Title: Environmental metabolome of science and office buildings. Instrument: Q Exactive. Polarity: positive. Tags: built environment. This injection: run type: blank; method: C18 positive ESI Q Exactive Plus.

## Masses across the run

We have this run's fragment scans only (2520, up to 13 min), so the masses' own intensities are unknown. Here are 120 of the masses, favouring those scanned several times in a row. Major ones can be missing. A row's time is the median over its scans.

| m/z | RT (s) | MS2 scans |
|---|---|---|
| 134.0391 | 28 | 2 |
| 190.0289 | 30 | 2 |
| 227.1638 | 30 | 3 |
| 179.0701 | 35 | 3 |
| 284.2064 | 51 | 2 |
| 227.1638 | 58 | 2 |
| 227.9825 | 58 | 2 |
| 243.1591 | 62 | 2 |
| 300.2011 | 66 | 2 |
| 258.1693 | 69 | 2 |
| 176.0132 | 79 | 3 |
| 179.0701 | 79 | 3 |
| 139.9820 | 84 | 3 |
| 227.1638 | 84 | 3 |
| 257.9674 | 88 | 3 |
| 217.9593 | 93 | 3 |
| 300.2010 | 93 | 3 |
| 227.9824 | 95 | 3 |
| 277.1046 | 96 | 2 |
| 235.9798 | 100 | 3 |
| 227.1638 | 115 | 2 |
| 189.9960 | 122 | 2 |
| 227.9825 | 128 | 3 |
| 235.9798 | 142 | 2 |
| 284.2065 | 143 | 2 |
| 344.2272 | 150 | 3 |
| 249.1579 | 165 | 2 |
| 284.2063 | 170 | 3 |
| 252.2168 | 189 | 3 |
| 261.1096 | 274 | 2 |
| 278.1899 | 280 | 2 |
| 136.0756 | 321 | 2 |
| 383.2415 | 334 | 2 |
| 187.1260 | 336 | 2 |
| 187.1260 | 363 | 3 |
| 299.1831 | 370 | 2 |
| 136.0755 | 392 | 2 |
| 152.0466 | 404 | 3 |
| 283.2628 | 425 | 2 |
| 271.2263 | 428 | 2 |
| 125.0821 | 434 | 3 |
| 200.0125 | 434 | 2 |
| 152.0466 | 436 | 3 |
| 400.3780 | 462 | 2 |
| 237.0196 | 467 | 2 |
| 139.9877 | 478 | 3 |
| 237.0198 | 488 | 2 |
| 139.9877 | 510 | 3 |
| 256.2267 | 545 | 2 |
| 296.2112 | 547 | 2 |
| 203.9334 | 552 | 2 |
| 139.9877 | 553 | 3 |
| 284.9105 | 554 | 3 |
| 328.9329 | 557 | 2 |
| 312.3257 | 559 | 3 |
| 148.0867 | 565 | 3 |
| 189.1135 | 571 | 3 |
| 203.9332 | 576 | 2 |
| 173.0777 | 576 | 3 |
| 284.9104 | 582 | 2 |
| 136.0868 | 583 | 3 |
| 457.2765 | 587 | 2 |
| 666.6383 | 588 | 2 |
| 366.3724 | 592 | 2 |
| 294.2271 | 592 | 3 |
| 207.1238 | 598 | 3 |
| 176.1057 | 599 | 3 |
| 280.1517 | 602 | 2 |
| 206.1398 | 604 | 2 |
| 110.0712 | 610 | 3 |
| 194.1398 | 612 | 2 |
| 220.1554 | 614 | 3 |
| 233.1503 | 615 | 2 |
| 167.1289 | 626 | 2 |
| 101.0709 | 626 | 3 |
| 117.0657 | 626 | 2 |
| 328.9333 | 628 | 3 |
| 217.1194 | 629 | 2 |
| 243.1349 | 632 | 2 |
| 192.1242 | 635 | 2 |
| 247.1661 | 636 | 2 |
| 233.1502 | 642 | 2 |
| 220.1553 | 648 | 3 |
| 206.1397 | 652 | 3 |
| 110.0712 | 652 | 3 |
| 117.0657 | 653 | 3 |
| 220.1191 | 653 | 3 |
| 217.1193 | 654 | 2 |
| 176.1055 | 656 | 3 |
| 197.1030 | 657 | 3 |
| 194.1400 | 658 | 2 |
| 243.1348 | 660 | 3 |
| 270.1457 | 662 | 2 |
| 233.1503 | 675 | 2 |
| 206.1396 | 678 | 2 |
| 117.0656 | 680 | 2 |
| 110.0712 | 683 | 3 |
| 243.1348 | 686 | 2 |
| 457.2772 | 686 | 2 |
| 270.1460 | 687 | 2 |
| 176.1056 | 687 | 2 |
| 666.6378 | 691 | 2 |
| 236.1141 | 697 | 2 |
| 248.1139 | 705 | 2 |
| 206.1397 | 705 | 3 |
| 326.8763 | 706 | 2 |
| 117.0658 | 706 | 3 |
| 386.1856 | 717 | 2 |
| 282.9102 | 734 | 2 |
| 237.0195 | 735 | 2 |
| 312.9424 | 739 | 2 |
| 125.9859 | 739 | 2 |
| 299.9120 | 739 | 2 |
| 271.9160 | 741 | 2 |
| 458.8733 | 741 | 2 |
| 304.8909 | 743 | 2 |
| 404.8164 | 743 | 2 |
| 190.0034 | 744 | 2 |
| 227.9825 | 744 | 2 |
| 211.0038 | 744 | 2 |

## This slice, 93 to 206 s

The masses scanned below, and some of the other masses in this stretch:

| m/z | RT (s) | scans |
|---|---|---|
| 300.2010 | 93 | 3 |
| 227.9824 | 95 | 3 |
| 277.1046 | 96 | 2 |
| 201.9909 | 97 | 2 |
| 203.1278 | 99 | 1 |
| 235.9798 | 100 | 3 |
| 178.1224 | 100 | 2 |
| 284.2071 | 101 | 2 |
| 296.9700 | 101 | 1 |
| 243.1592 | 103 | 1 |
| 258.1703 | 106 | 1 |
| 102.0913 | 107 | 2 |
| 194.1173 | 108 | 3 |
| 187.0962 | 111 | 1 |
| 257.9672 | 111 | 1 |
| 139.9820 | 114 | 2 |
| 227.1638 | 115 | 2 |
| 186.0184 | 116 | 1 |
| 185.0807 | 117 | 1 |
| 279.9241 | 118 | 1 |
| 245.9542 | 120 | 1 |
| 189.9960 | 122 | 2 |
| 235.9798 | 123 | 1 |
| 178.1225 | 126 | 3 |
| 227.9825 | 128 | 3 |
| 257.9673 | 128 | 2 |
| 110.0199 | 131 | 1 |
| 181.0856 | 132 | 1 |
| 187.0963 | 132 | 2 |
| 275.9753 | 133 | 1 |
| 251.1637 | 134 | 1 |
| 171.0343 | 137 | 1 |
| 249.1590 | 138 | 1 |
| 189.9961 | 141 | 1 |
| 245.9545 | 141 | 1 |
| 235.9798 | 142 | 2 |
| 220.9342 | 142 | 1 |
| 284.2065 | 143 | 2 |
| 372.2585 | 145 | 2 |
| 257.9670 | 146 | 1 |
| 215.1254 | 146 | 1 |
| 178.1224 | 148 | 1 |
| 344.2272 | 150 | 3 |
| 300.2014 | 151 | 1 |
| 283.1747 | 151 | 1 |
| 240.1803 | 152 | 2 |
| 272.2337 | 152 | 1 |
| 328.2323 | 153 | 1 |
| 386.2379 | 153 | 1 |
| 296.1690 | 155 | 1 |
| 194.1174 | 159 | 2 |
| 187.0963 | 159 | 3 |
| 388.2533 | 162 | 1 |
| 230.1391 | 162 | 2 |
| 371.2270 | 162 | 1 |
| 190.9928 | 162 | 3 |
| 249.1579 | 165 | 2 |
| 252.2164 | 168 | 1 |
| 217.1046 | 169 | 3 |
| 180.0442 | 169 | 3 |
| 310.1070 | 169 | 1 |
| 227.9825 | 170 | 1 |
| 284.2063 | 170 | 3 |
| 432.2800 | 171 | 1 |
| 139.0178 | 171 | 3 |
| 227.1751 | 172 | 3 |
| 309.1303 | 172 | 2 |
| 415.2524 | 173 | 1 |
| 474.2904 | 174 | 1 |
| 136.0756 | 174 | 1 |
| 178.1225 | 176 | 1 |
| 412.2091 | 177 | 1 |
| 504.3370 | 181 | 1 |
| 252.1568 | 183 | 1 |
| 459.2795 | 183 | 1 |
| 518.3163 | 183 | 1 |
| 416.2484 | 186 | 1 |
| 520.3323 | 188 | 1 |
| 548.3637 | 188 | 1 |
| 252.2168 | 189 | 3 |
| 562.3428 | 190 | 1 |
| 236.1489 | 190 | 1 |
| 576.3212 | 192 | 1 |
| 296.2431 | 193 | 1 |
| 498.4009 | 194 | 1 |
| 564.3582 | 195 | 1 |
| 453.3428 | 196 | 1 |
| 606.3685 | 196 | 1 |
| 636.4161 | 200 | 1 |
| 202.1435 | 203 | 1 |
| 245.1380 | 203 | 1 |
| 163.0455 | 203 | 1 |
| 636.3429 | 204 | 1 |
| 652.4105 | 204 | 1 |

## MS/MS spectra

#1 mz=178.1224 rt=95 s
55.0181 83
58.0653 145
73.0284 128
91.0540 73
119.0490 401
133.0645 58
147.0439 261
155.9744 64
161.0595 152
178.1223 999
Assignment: Ion formula C11H16NO+; adduct and structure open. (p = 0.94).
Annotated peaks:
m/z 55.0181 C3H3O+ (C8H13N lost)
m/z 58.0653 C3H8N+ (C8H8O lost)
m/z 91.0540 C7H7+ (C4H9NO lost)
m/z 119.0490 C8H7O+ (C3H9N lost)
m/z 133.0645 C9H9O+ (C2H7N lost)
m/z 178.1223 C11H16NO+ precursor
Candidates for C11H16NO [M]+, with the chance of each:
trimethyl(phenacyl)azanium, C[N+](C)(C)CC(=O)c1ccccc1: 0.33
other: 0.67

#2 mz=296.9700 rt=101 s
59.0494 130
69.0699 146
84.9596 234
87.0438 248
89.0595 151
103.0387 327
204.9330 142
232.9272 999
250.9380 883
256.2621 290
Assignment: By mass alone: 89.0595 C4H9O2+, 87.0438 C4H7O2+, 69.0699 C5H9+, 59.0494 C3H7O+. Possible markers: 89.0595 (polyethylene glycol unit).

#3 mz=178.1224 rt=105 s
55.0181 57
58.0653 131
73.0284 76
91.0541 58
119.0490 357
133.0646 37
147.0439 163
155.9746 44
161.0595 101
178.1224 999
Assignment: Ion formula C11H16NO+; adduct and structure open. (p = 0.94).
Annotated peaks:
m/z 55.0181 C3H3O+ (C8H13N lost)
m/z 58.0653 C3H8N+ (C8H8O lost)
m/z 91.0541 C7H7+ (C4H9NO lost)
m/z 119.0490 C8H7O+ (C3H9N lost)
m/z 133.0646 C9H9O+ (C2H7N lost)
m/z 178.1224 C11H16NO+ precursor
Candidates for C11H16NO [M]+, with the chance of each:
trimethyl(phenacyl)azanium, C[N+](C)(C)CC(=O)c1ccccc1: 0.33
other: 0.67

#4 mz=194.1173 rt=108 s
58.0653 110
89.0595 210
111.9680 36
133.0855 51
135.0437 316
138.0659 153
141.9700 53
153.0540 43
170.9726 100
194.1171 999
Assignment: Ion formula C11H16NO2+; adduct and structure open. (p = 1.00).
Annotated peaks:
m/z 58.0653 C3H8N+ (C8H8O2 lost)
m/z 135.0437 C8H7O2+ (C3H9N lost)
m/z 194.1171 C11H16NO2+ precursor
Candidates for C11H16NO2 [M]+, with the chance of each:
(4-carboxyphenyl)methyl-trimethylazanium, C[N+](C)(C)Cc1ccc(C(=O)O)cc1: 0.15
other: 0.85

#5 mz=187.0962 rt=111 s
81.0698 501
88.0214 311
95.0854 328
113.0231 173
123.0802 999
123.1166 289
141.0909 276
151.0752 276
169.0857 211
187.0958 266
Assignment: Ion formula C9H15O4+; adduct and structure open. (p = 1.00).
Annotated peaks:
m/z 81.0698 C6H9+ (C3H6O4 lost)
m/z 95.0854 C7H11+ (C2H4O4 lost)
m/z 113.0231 C5H5O3+ (C4H10O lost)
m/z 123.0802 C8H11O+ (CH2O2 + H2O lost)
m/z 141.0909 C8H13O2+ (CH2O2 lost)
m/z 151.0752 C9H11O2+ (2 H2O lost)
m/z 169.0857 C9H13O3+ (H2O lost)
m/z 187.0958 C9H15O4+ precursor

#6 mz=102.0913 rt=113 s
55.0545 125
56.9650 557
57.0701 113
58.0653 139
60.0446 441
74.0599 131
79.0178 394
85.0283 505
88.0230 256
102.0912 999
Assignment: Ion formula C5H12NO+; adduct and structure open.

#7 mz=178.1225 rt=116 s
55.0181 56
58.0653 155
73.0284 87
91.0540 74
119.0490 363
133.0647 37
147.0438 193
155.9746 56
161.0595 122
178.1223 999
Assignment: Ion formula C11H16NO+; adduct and structure open. (p = 0.94).
Annotated peaks:
m/z 55.0181 C3H3O+ (C8H13N lost)
m/z 58.0653 C3H8N+ (C8H8O lost)
m/z 91.0540 C7H7+ (C4H9NO lost)
m/z 119.0490 C8H7O+ (C3H9N lost)
m/z 133.0647 C9H9O+ (C2H7N lost)
m/z 178.1223 C11H16NO+ precursor
Candidates for C11H16NO [M]+, with the chance of each:
trimethyl(phenacyl)azanium, C[N+](C)(C)CC(=O)c1ccccc1: 0.33
other: 0.67

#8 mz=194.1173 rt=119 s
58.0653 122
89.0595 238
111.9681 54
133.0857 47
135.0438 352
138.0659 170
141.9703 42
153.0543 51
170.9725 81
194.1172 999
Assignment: Ion formula C11H16NO2+; adduct and structure open. (p = 1.00).
Annotated peaks:
m/z 58.0653 C3H8N+ (C8H8O2 lost)
m/z 135.0438 C8H7O2+ (C3H9N lost)
m/z 194.1172 C11H16NO2+ precursor
Candidates for C11H16NO2 [M]+, with the chance of each:
(4-carboxyphenyl)methyl-trimethylazanium, C[N+](C)(C)Cc1ccc(C(=O)O)cc1: 0.15
other: 0.85

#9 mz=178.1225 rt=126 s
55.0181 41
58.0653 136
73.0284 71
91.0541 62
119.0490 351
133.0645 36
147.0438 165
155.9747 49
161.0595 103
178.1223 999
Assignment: Ion formula C11H16NO+; adduct and structure open. (p = 0.94).
Annotated peaks:
m/z 55.0181 C3H3O+ (C8H13N lost)
m/z 58.0653 C3H8N+ (C8H8O lost)
m/z 91.0541 C7H7+ (C4H9NO lost)
m/z 119.0490 C8H7O+ (C3H9N lost)
m/z 133.0645 C9H9O+ (C2H7N lost)
m/z 178.1223 C11H16NO+ precursor
Candidates for C11H16NO [M]+, with the chance of each:
trimethyl(phenacyl)azanium, C[N+](C)(C)CC(=O)c1ccccc1: 0.33
other: 0.67

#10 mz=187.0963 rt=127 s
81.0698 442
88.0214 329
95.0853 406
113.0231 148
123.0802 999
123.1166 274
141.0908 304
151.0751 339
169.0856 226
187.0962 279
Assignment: Ion formula C9H15O4+; adduct and structure open. (p = 1.00).
Annotated peaks:
m/z 81.0698 C6H9+ (C3H6O4 lost)
m/z 95.0853 C7H11+ (C2H4O4 lost)
m/z 113.0231 C5H5O3+ (C4H10O lost)
m/z 123.0802 C8H11O+ (CH2O2 + H2O lost)
m/z 141.0908 C8H13O2+ (CH2O2 lost)
m/z 151.0751 C9H11O2+ (2 H2O lost)
m/z 169.0856 C9H13O3+ (H2O lost)
m/z 187.0962 C9H15O4+ precursor

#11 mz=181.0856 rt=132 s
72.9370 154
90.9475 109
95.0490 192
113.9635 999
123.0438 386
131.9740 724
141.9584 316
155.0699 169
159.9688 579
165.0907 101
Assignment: Ion formula C10H13O3+; adduct and structure open. Some main peaks are unassigned, so the spectrum may be mixed.

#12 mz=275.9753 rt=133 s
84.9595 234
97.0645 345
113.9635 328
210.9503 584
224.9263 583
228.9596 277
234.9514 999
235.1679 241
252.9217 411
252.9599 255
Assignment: Likely inorganic or metal-containing ion. (p = 0.80)

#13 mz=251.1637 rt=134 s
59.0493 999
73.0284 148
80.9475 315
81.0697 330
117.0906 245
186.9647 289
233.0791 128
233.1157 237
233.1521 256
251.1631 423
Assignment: Ion C15H23O3+, likely [M+H]+ of C15H22O3; structure open. (p = 0.94).
Annotated peaks:
m/z 59.0493 C3H7O+ (C12H16O2 lost)
m/z 73.0284 C3H5O2+ (C12H18O lost)
m/z 81.0697 C6H9+ (C9H14O3 lost)
m/z 117.0906 C6H13O2+ (C9H10O lost)
m/z 251.1631 C15H23O3+ precursor

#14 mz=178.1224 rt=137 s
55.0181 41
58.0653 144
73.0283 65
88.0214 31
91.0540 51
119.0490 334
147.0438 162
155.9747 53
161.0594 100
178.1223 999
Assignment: Ion formula C11H16NO+; adduct and structure open. (p = 0.94).
Annotated peaks:
m/z 55.0181 C3H3O+ (C8H13N lost)
m/z 58.0653 C3H8N+ (C8H8O lost)
m/z 91.0540 C7H7+ (C4H9NO lost)
m/z 119.0490 C8H7O+ (C3H9N lost)
m/z 178.1223 C11H16NO+ precursor
Candidates for C11H16NO [M]+, with the chance of each:
trimethyl(phenacyl)azanium, C[N+](C)(C)CC(=O)c1ccccc1: 0.33
other: 0.67

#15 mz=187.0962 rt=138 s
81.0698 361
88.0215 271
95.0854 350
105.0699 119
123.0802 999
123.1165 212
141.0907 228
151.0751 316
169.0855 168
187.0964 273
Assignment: Ion formula C9H15O4+; adduct and structure open. (p = 1.00).
Annotated peaks:
m/z 81.0698 C6H9+ (C3H6O4 lost)
m/z 95.0854 C7H11+ (C2H4O4 lost)
m/z 105.0699 C8H9+
m/z 123.0802 C8H11O+ (CH2O2 + H2O lost)
m/z 141.0907 C8H13O2+ (CH2O2 lost)
m/z 151.0751 C9H11O2+ (2 H2O lost)
m/z 169.0855 C9H13O3+ (H2O lost)
m/z 187.0964 C9H15O4+ precursor

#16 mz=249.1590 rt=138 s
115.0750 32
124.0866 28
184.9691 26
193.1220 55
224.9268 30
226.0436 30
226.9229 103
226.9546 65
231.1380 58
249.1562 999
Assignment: By mass alone: 115.0750 C6H11O2+.

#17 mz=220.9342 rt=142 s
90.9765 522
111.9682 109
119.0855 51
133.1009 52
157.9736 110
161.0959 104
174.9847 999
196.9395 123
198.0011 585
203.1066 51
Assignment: Likely inorganic or metal-containing ion. (p = 0.80)

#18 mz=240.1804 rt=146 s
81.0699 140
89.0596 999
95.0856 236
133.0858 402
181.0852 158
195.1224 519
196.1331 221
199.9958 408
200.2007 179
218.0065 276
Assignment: Ion C10H26NO5+, likely [M+NH4]+ of C10H22O5; structure open. (p = 0.92).
Annotated peaks:
m/z 81.0699 C6H9+
m/z 89.0596 C4H9O2+
m/z 95.0856 C7H11+
m/z 195.1224 C8H19O5+ (C2H7N lost)
Candidates for C10H22O5 [M+NH4]+, with the chance of each:
3,6,9,12-Tetraoxatetradecan-1-ol, CCOCCOCCOCCOCCO: 0.32
other: 0.68

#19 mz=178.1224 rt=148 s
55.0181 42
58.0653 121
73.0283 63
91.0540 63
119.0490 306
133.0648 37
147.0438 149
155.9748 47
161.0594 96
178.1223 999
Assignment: Ion formula C11H16NO+; adduct and structure open. (p = 0.94).
Annotated peaks:
m/z 55.0181 C3H3O+ (C8H13N lost)
m/z 58.0653 C3H8N+ (C8H8O lost)
m/z 91.0540 C7H7+ (C4H9NO lost)
m/z 119.0490 C8H7O+ (C3H9N lost)
m/z 133.0648 C9H9O+ (C2H7N lost)
m/z 178.1223 C11H16NO+ precursor
Candidates for C11H16NO [M]+, with the chance of each:
trimethyl(phenacyl)azanium, C[N+](C)(C)CC(=O)c1ccccc1: 0.33
other: 0.67

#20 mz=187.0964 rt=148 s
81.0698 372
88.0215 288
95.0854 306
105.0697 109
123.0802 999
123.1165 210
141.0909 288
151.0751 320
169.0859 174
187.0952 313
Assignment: Ion C9H15O4+, likely [M+H]+ of C9H14O4; structure open. (p = 0.94).
Annotated peaks:
m/z 81.0698 C6H9+ (C3H6O4 lost)
m/z 95.0854 C7H11+ (C2H4O4 lost)
m/z 105.0697 C8H9+
m/z 123.0802 C8H11O+ (CH2O2 + H2O lost)
m/z 141.0909 C8H13O2+ (CH2O2 lost)
m/z 151.0751 C9H11O2+ (2 H2O lost)
m/z 169.0859 C9H13O3+ (H2O lost)
m/z 187.0952 C9H15O4+ precursor

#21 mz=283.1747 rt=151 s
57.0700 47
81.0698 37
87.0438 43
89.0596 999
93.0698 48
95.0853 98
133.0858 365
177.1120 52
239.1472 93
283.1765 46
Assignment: [M+H]+ of C12H26O7; probably Hexaethylene glycol, OCCOCCOCCOCCOCCOCCO or a near isomer. (p = 0.83).
Annotated peaks:
m/z 57.0700 C4H9+
m/z 87.0438 C4H7O2+
m/z 89.0596 C4H9O2+ (C8H18O5 lost)
m/z 93.0698 C7H9+
m/z 95.0853 C7H11+
m/z 133.0858 C6H13O3+ (C6H14O4 lost)
m/z 177.1120 C8H17O4+ (C4H10O3 lost)
m/z 283.1765 C12H27O7+ precursor
Candidates for C12H26O7 [M+H]+, with the chance of each:
Hexaethylene glycol, OCCOCCOCCOCCOCCOCCO: 0.43
other: 0.57

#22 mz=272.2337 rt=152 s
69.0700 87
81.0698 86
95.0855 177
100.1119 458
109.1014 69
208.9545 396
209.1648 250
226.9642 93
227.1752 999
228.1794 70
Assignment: Neutral losses: C2H7N to 227.1752. By mass alone: 109.1014 C8H13+, 100.1119 C6H14N+, 95.0855 C7H11+, 81.0698 C6H9+, 69.0700 C5H9+.

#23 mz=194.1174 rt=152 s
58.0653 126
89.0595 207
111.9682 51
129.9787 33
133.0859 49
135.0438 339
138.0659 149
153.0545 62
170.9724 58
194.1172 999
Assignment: Ion formula C11H16NO2+; adduct and structure open. (p = 1.00).
Annotated peaks:
m/z 58.0653 C3H8N+ (C8H8O2 lost)
m/z 135.0438 C8H7O2+ (C3H9N lost)
m/z 194.1172 C11H16NO2+ precursor
Candidates for C11H16NO2 [M]+, with the chance of each:
(4-carboxyphenyl)methyl-trimethylazanium, C[N+](C)(C)Cc1ccc(C(=O)O)cc1: 0.15
other: 0.85

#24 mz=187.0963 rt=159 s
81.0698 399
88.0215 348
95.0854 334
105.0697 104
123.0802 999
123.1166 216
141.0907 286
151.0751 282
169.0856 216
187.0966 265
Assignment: Ion C9H15O4+, likely [M+H]+ of C9H14O4; structure open. (p = 0.93).
Annotated peaks:
m/z 81.0698 C6H9+ (C3H6O4 lost)
m/z 95.0854 C7H11+ (C2H4O4 lost)
m/z 105.0697 C8H9+
m/z 123.0802 C8H11O+ (CH2O2 + H2O lost)
m/z 141.0907 C8H13O2+ (CH2O2 lost)
m/z 151.0751 C9H11O2+ (2 H2O lost)
m/z 169.0856 C9H13O3+ (H2O lost)
m/z 187.0966 C9H15O4+ precursor

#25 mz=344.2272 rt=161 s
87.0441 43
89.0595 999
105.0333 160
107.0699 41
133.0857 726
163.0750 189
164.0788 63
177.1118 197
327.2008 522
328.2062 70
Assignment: [M+NH4]+ of C14H30O8: heptaethylene glycol, OCCOCCOCCOCCOCCOCCOCCO. (p = 0.95). Likely class: Organooxygen compounds.
Annotated peaks:
m/z 87.0441 C4H7O2+
m/z 89.0595 C4H9O2+
m/z 105.0333 C7H5O+
m/z 107.0699 C4H11O3+
m/z 133.0857 C6H13O3+
m/z 163.0750 C10H11O2+
m/z 177.1118 C8H17O4+
m/z 327.2008 C14H31O8+ (NH3 lost)
Candidates for C14H30O8 [M+NH4]+, with the chance of each:
heptaethylene glycol, OCCOCCOCCOCCOCCOCCOCCO: 0.95
other: 0.05

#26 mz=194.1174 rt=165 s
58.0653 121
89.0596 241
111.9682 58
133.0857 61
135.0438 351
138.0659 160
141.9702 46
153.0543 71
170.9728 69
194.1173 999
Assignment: Ion formula C11H16NO2+; adduct and structure open. (p = 0.98).
Annotated peaks:
m/z 58.0653 C3H8N+ (C8H8O2 lost)
m/z 135.0438 C8H7O2+ (C3H9N lost)
m/z 194.1173 C11H16NO2+ precursor
Candidates, with the chance of each:
(4-carboxyphenyl)methyl-trimethylazanium, C[N+](C)(C)Cc1ccc(C(=O)O)cc1 as [M]+: 0.25
(3-carboxyphenyl)methyl-trimethylazanium, C[N+](C)(C)Cc1cccc(C(=O)O)c1 as [M]+: 0.19
1,3-Benzodioxolylbutanamine, CCC(N)Cc1ccc2c(c1)OCO2 as [M+H]+: 0.06
other: 0.50

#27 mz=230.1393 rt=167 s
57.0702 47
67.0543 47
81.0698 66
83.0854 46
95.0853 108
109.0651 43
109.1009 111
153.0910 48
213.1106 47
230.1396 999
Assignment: Best ion formula, uncertain: C11H20NO4+. This scan alone may not settle the call. (p = 0.73).
Annotated peaks:
m/z 57.0702 C4H9+ (C7H11NO4 lost)
m/z 67.0543 C5H7+ (C6H13NO4 lost)
m/z 81.0698 C6H9+ (C5H11NO4 lost)
m/z 83.0854 C6H11+ (C5H9NO4 lost)
m/z 95.0853 C7H11+ (C4H9NO4 lost)
m/z 109.0651 C7H9O+ (C4H11NO3 lost)
m/z 109.1009 C8H13+ (C3H7NO4 lost)
m/z 153.0910 C9H13O2+ (C2H7NO2 lost)
m/z 230.1396 C11H20NO4+ precursor

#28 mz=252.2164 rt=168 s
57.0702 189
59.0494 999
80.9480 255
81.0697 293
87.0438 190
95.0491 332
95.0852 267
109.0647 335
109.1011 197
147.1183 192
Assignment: Unassigned.

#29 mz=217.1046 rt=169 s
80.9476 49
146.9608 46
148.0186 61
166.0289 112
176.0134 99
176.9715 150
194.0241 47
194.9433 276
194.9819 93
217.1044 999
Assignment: Best ion formula, uncertain: C8H18NaO5+. This scan alone may not settle the call.

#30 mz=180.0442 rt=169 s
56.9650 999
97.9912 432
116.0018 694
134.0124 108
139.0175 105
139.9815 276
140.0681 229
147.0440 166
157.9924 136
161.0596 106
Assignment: Unassigned.

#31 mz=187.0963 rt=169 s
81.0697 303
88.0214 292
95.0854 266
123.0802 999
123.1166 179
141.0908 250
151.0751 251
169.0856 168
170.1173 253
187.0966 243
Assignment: Ion formula C9H15O4+; adduct and structure open. (p = 1.00).
Annotated peaks:
m/z 81.0697 C6H9+ (C3H6O4 lost)
m/z 95.0854 C7H11+ (C2H4O4 lost)
m/z 123.0802 C8H11O+ (CH2O2 + H2O lost)
m/z 141.0908 C8H13O2+ (CH2O2 lost)
m/z 151.0751 C9H11O2+ (2 H2O lost)
m/z 169.0856 C9H13O3+ (H2O lost)
m/z 187.0966 C9H15O4+ precursor

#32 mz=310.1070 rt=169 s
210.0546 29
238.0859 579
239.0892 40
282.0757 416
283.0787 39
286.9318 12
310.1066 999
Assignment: Best ion formula, uncertain: C18H16NO4+. (p = 0.58).
Annotated peaks:
m/z 210.0546 C13H8NO2+ (C5H8O2 lost)
m/z 238.0859 C15H12NO2+ (C3H4O2 lost)
m/z 282.0757 C16H12NO4+ (C2H4 lost)
m/z 310.1066 C18H16NO4+ precursor

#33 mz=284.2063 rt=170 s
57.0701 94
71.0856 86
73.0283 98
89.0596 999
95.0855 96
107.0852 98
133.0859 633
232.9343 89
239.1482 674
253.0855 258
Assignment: Ion C12H30NO6+, likely [M+NH4]+ of C12H26O6; structure open. (p = 0.73).
Annotated peaks:
m/z 57.0701 C4H9+
m/z 71.0856 C5H11+
m/z 73.0283 C3H5O2+
m/z 89.0596 C4H9O2+
m/z 95.0855 C7H11+
m/z 107.0852 C8H11+
m/z 133.0859 C6H13O3+
m/z 239.1482 C10H23O6+ (C2H7N lost)

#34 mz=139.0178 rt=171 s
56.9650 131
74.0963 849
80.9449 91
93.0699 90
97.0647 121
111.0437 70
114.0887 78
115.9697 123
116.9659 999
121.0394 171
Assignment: Not annotated.

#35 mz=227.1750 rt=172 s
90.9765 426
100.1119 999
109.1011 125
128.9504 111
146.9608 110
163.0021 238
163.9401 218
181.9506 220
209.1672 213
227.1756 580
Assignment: Best ion formula, uncertain: C12H23N2O2+.

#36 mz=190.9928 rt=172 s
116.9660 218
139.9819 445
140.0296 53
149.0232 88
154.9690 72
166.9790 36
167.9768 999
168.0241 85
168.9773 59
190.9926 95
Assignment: Likely inorganic or metal-containing ion. (p = 0.80)

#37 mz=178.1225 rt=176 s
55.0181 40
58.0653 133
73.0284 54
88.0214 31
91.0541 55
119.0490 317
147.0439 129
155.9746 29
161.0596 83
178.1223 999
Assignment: Ion formula C11H16NO+; adduct and structure open. (p = 0.94).
Annotated peaks:
m/z 55.0181 C3H3O+ (C8H13N lost)
m/z 58.0653 C3H8N+ (C8H8O lost)
m/z 91.0541 C7H7+ (C4H9NO lost)
m/z 119.0490 C8H7O+ (C3H9N lost)
m/z 178.1223 C11H16NO+ precursor
Candidates for C11H16NO [M]+, with the chance of each:
trimethyl(phenacyl)azanium, C[N+](C)(C)CC(=O)c1ccccc1: 0.19
(2-formylphenyl)methyl-trimethylazanium, C[N+](C)(C)Cc1ccccc1C=O: 0.06
other: 0.75

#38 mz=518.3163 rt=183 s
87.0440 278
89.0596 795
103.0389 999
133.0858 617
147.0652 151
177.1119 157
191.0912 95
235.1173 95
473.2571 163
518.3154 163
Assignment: Ion C22H48NO12+, likely [M+NH4]+ of C22H44O12; structure open. (p = 0.94).
Annotated peaks:
m/z 87.0440 C4H7O2+
m/z 89.0596 C4H9O2+
m/z 103.0389 C4H7O3+
m/z 133.0858 C6H13O3+
m/z 147.0652 C6H11O4+
m/z 177.1119 C8H17O4+
m/z 191.0912 C8H15O5+
m/z 235.1173 C10H19O6+
m/z 473.2571 C20H41O12+ (C2H7N lost)
m/z 518.3154 C22H48NO12+ precursor
Candidates for C22H44O12 [M+NH4]+, with the chance of each:
CCOC(=O)COCCOCCOCCOCCOCCOCCOCCOCCOCCO (in silico): 0.20
COC(=O)CCOCCOCCOCCOCCOCCOCCOCCOCCOCCO: 0.03
other: 0.77

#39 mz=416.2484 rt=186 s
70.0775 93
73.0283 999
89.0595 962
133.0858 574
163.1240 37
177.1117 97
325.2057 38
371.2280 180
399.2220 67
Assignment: Ion C17H38NO10+, likely [M+NH4]+ of C17H34O10; structure open. (p = 0.90).
Annotated peaks:
m/z 73.0283 C3H5O2+
m/z 89.0595 C4H9O2+
m/z 133.0858 C6H13O3+
m/z 177.1117 C8H17O4+
m/z 371.2280 C16H35O9+ (CH3NO lost)
m/z 399.2220 C17H35O10+ (NH3 lost)
Candidates for C17H34O10 [M+NH4]+, with the chance of each:
O=COCCOCCOCCOCCOCCOCCOCCOCCO (in silico): 0.21
other: 0.79

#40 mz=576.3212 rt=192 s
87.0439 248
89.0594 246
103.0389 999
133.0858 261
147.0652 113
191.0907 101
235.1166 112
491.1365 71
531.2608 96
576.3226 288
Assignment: Ion C24H50NO14+, likely [M+NH4]+ of C24H46O14; structure open. (p = 0.80). Likely class: Carboxylic acids and derivatives.
Annotated peaks:
m/z 87.0439 C4H7O2+
m/z 89.0594 C4H9O2+
m/z 103.0389 C4H7O3+
m/z 133.0858 C6H13O3+
m/z 147.0652 C6H11O4+
m/z 191.0907 C8H15O5+
m/z 235.1166 C10H19O6+
m/z 576.3226 C24H50NO14+ precursor
Candidates for C24H46O14 [M+NH4]+, with the chance of each:
COC(=O)CCOCCOCCOCCOCCOCCOCCOCCOCCOCCOCC(=O)O: 0.27
O=CCOCCOCCOCCOCCOCCOCCOCCOCCOCCOCCOCC(=O)O: 0.14
CC(=O)OCCOCCOCCOCCOCCOCCOCCOCCOCCOCCOCC(=O)O: 0.14
COC(=O)COCCOCCOCCOCCOCCOCCOCCOCCOCCOCC(=O)OC: 0.04
other: 0.41

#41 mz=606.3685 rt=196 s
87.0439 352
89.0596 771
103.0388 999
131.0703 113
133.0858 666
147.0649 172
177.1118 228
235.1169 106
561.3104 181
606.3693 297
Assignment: Ion C26H56NO14+, likely [M+NH4]+ of C26H52O14; structure open. (p = 0.99).
Annotated peaks:
m/z 87.0439 C4H7O2+
m/z 89.0596 C4H9O2+
m/z 103.0388 C4H7O3+
m/z 131.0703 C6H11O3+
m/z 133.0858 C6H13O3+
m/z 147.0649 C6H11O4+
m/z 177.1118 C8H17O4+
m/z 235.1169 C10H19O6+
m/z 561.3104 C24H49O14+ (C2H7N lost)
m/z 606.3693 C26H56NO14+ precursor
Candidates for C26H52O14 [M+NH4]+, with the chance of each:
CCOC(=O)COCCOCCOCCOCCOCCOCCOCCOCCOCCOCCOCCO (in silico): 0.11
COC(=O)CCOCCOCCOCCOCCOCCOCCOCCOCCOCCOCCOCCO: 0.06
other: 0.83

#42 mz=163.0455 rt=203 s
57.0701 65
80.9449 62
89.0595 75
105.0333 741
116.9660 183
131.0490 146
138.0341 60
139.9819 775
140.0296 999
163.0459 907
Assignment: By mass alone: 89.0595 C4H9O2+.

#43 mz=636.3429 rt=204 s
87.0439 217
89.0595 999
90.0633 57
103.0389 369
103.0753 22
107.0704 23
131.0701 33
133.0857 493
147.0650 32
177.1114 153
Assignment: Ion C26H54NO16+, likely [M+NH4]+ of C26H50O16; structure open. (p = 0.93).
Annotated peaks:
m/z 87.0439 C4H7O2+
m/z 89.0595 C4H9O2+
m/z 103.0389 C4H7O3+
m/z 133.0857 C6H13O3+
m/z 177.1114 C8H17O4+
Candidates for C26H50O16 [M+NH4]+, with the chance of each:
O=C(COCCOCC(=O)OCCOCCOCCOCCOCCO)OCCOCCOCCOCCOCCO (in silico): 0.09
O=C(COCCOCCOCCOCCOCCO)OCCOC(=O)COCCOCCOCCOCCOCCO (in silico): 0.03
other: 0.88

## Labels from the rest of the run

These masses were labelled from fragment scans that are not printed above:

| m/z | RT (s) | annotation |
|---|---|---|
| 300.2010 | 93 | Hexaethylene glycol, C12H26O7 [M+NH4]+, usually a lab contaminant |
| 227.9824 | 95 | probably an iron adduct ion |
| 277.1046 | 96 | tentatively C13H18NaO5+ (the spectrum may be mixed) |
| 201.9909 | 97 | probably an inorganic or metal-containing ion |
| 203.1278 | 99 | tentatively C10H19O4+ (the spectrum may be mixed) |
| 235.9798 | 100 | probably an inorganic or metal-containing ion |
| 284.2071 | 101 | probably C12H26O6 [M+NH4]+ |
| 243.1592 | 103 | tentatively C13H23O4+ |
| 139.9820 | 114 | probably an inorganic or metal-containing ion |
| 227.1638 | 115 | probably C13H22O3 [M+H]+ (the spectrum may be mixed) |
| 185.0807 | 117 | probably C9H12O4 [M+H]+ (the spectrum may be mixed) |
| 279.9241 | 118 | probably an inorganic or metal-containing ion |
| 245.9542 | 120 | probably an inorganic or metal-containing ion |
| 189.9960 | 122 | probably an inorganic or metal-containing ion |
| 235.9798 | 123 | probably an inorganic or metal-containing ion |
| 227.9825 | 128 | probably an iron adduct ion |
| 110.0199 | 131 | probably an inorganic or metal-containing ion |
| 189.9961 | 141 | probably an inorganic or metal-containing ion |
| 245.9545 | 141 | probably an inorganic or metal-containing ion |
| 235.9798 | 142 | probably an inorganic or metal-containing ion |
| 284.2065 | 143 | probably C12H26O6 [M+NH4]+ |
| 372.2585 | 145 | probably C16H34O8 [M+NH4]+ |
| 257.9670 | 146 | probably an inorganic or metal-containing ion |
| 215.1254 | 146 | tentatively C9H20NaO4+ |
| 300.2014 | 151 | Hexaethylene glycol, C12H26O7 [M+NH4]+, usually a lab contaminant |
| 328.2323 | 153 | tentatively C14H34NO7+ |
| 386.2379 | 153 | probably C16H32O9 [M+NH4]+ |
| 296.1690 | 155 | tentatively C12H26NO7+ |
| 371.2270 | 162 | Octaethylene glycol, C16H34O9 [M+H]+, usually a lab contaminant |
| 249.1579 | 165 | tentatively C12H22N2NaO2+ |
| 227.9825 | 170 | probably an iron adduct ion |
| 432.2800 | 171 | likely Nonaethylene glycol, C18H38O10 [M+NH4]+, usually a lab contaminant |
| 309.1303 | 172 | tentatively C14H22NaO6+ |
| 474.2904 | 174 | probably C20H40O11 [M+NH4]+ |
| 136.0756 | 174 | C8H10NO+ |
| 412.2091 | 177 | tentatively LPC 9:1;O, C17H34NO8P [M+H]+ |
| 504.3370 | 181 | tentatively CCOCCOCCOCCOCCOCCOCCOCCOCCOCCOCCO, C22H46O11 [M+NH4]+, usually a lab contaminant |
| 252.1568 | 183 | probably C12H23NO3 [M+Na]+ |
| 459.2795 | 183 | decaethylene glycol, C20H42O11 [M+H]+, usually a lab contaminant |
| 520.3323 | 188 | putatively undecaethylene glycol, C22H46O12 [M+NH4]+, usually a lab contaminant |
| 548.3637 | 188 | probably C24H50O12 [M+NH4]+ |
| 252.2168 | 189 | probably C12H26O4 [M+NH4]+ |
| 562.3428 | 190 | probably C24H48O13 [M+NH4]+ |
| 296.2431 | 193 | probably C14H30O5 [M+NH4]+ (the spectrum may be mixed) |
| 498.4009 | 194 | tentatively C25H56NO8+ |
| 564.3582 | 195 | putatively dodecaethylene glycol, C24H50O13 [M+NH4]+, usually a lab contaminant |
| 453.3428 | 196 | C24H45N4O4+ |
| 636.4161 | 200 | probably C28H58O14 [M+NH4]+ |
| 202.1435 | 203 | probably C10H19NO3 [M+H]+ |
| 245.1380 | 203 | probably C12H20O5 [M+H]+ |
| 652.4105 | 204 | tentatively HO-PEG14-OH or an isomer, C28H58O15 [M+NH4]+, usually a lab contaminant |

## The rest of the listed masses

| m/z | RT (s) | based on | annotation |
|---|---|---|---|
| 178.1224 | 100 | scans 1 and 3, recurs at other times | C11H16NO+ (perhaps background, or a peak's tail) |
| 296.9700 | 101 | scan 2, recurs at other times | unassigned (perhaps background, or a peak's tail) |
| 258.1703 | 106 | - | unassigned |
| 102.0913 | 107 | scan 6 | probably C5H12NO+ |
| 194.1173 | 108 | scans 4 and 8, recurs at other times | C11H16NO2+ (perhaps background, or a peak's tail) |
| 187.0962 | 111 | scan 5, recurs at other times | C9H15O4+ (perhaps background, or a peak's tail) |
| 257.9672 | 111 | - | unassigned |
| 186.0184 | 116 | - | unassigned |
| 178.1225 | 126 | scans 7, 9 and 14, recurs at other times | C11H16NO+ (perhaps background, or a peak's tail) |
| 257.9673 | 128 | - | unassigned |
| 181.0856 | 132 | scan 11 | probably C10H13O3+ (the spectrum may be mixed) |
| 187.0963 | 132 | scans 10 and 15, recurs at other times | C9H15O4+ (perhaps background, or a peak's tail) |
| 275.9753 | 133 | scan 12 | probably an inorganic or metal-containing ion |
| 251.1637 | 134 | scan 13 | probably C15H22O3 [M+H]+ |
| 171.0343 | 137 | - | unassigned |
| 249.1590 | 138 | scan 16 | unassigned |
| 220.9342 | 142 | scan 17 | probably an inorganic or metal-containing ion |
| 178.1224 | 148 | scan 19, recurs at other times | C11H16NO+ (perhaps background, or a peak's tail) |
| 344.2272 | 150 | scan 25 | heptaethylene glycol, C14H30O8 [M+NH4]+, usually a lab contaminant |
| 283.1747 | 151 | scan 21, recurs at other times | likely Hexaethylene glycol or an isomer, C12H26O7 [M+H]+, usually a lab contaminant (perhaps background, or a peak's tail) |
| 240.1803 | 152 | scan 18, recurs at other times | probably C10H22O5 [M+NH4]+ (perhaps background, or a peak's tail) |
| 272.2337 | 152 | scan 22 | unassigned |
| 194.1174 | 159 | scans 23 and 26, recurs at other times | C11H16NO2+ (perhaps background, or a peak's tail) |
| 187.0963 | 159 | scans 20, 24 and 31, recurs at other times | probably C9H14O4 [M+H]+ (perhaps background, or a peak's tail) |
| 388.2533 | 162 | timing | probably [M+NH4]+ of the molecule that gives 371.2270 (Octaethylene glycol), usually a lab contaminant |
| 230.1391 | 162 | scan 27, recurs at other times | tentatively C11H20NO4+ (perhaps background, or a peak's tail) |
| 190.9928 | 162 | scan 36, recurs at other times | probably an inorganic or metal-containing ion (perhaps background, or a peak's tail) |
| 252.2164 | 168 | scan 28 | unassigned |
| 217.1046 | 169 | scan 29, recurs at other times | tentatively C8H18NaO5+ (perhaps background, or a peak's tail) |
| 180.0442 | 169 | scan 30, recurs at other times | unassigned (perhaps background, or a peak's tail) |
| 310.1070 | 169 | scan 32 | tentatively C18H16NO4+ |
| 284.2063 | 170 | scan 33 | probably C12H26O6 [M+NH4]+ |
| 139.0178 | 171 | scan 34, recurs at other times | unassigned (perhaps background, or a peak's tail) |
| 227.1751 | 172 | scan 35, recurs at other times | tentatively C12H23N2O2+ (perhaps background, or a peak's tail) |
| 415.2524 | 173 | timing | probably [M+H]+ of the molecule that gives 432.2800 (likely Nonaethylene glycol), usually a lab contaminant |
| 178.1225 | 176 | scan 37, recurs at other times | C11H16NO+ (perhaps background, or a peak's tail) |
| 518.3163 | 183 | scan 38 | probably C22H44O12 [M+NH4]+ |
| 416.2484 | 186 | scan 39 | probably C17H34O10 [M+NH4]+ |
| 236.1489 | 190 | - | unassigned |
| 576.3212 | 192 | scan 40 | probably C24H46O14 [M+NH4]+ |
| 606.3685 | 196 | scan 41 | probably C26H52O14 [M+NH4]+ |
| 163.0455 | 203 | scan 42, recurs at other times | unassigned (perhaps background, or a peak's tail) |
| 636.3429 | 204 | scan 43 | probably C26H50O16 [M+NH4]+ |

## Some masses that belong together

- At 162 s, 2 masses probably come from one molecule, Octaethylene glycol (C16H34O9), usually a lab contaminant: 371.2270 [M+H]+ and 388.2533 [M+NH4]+.
- At 171 s, 2 masses probably come from one molecule, likely Nonaethylene glycol (C18H38O10), usually a lab contaminant: 432.2800 [M+NH4]+ and 415.2524 [M+H]+.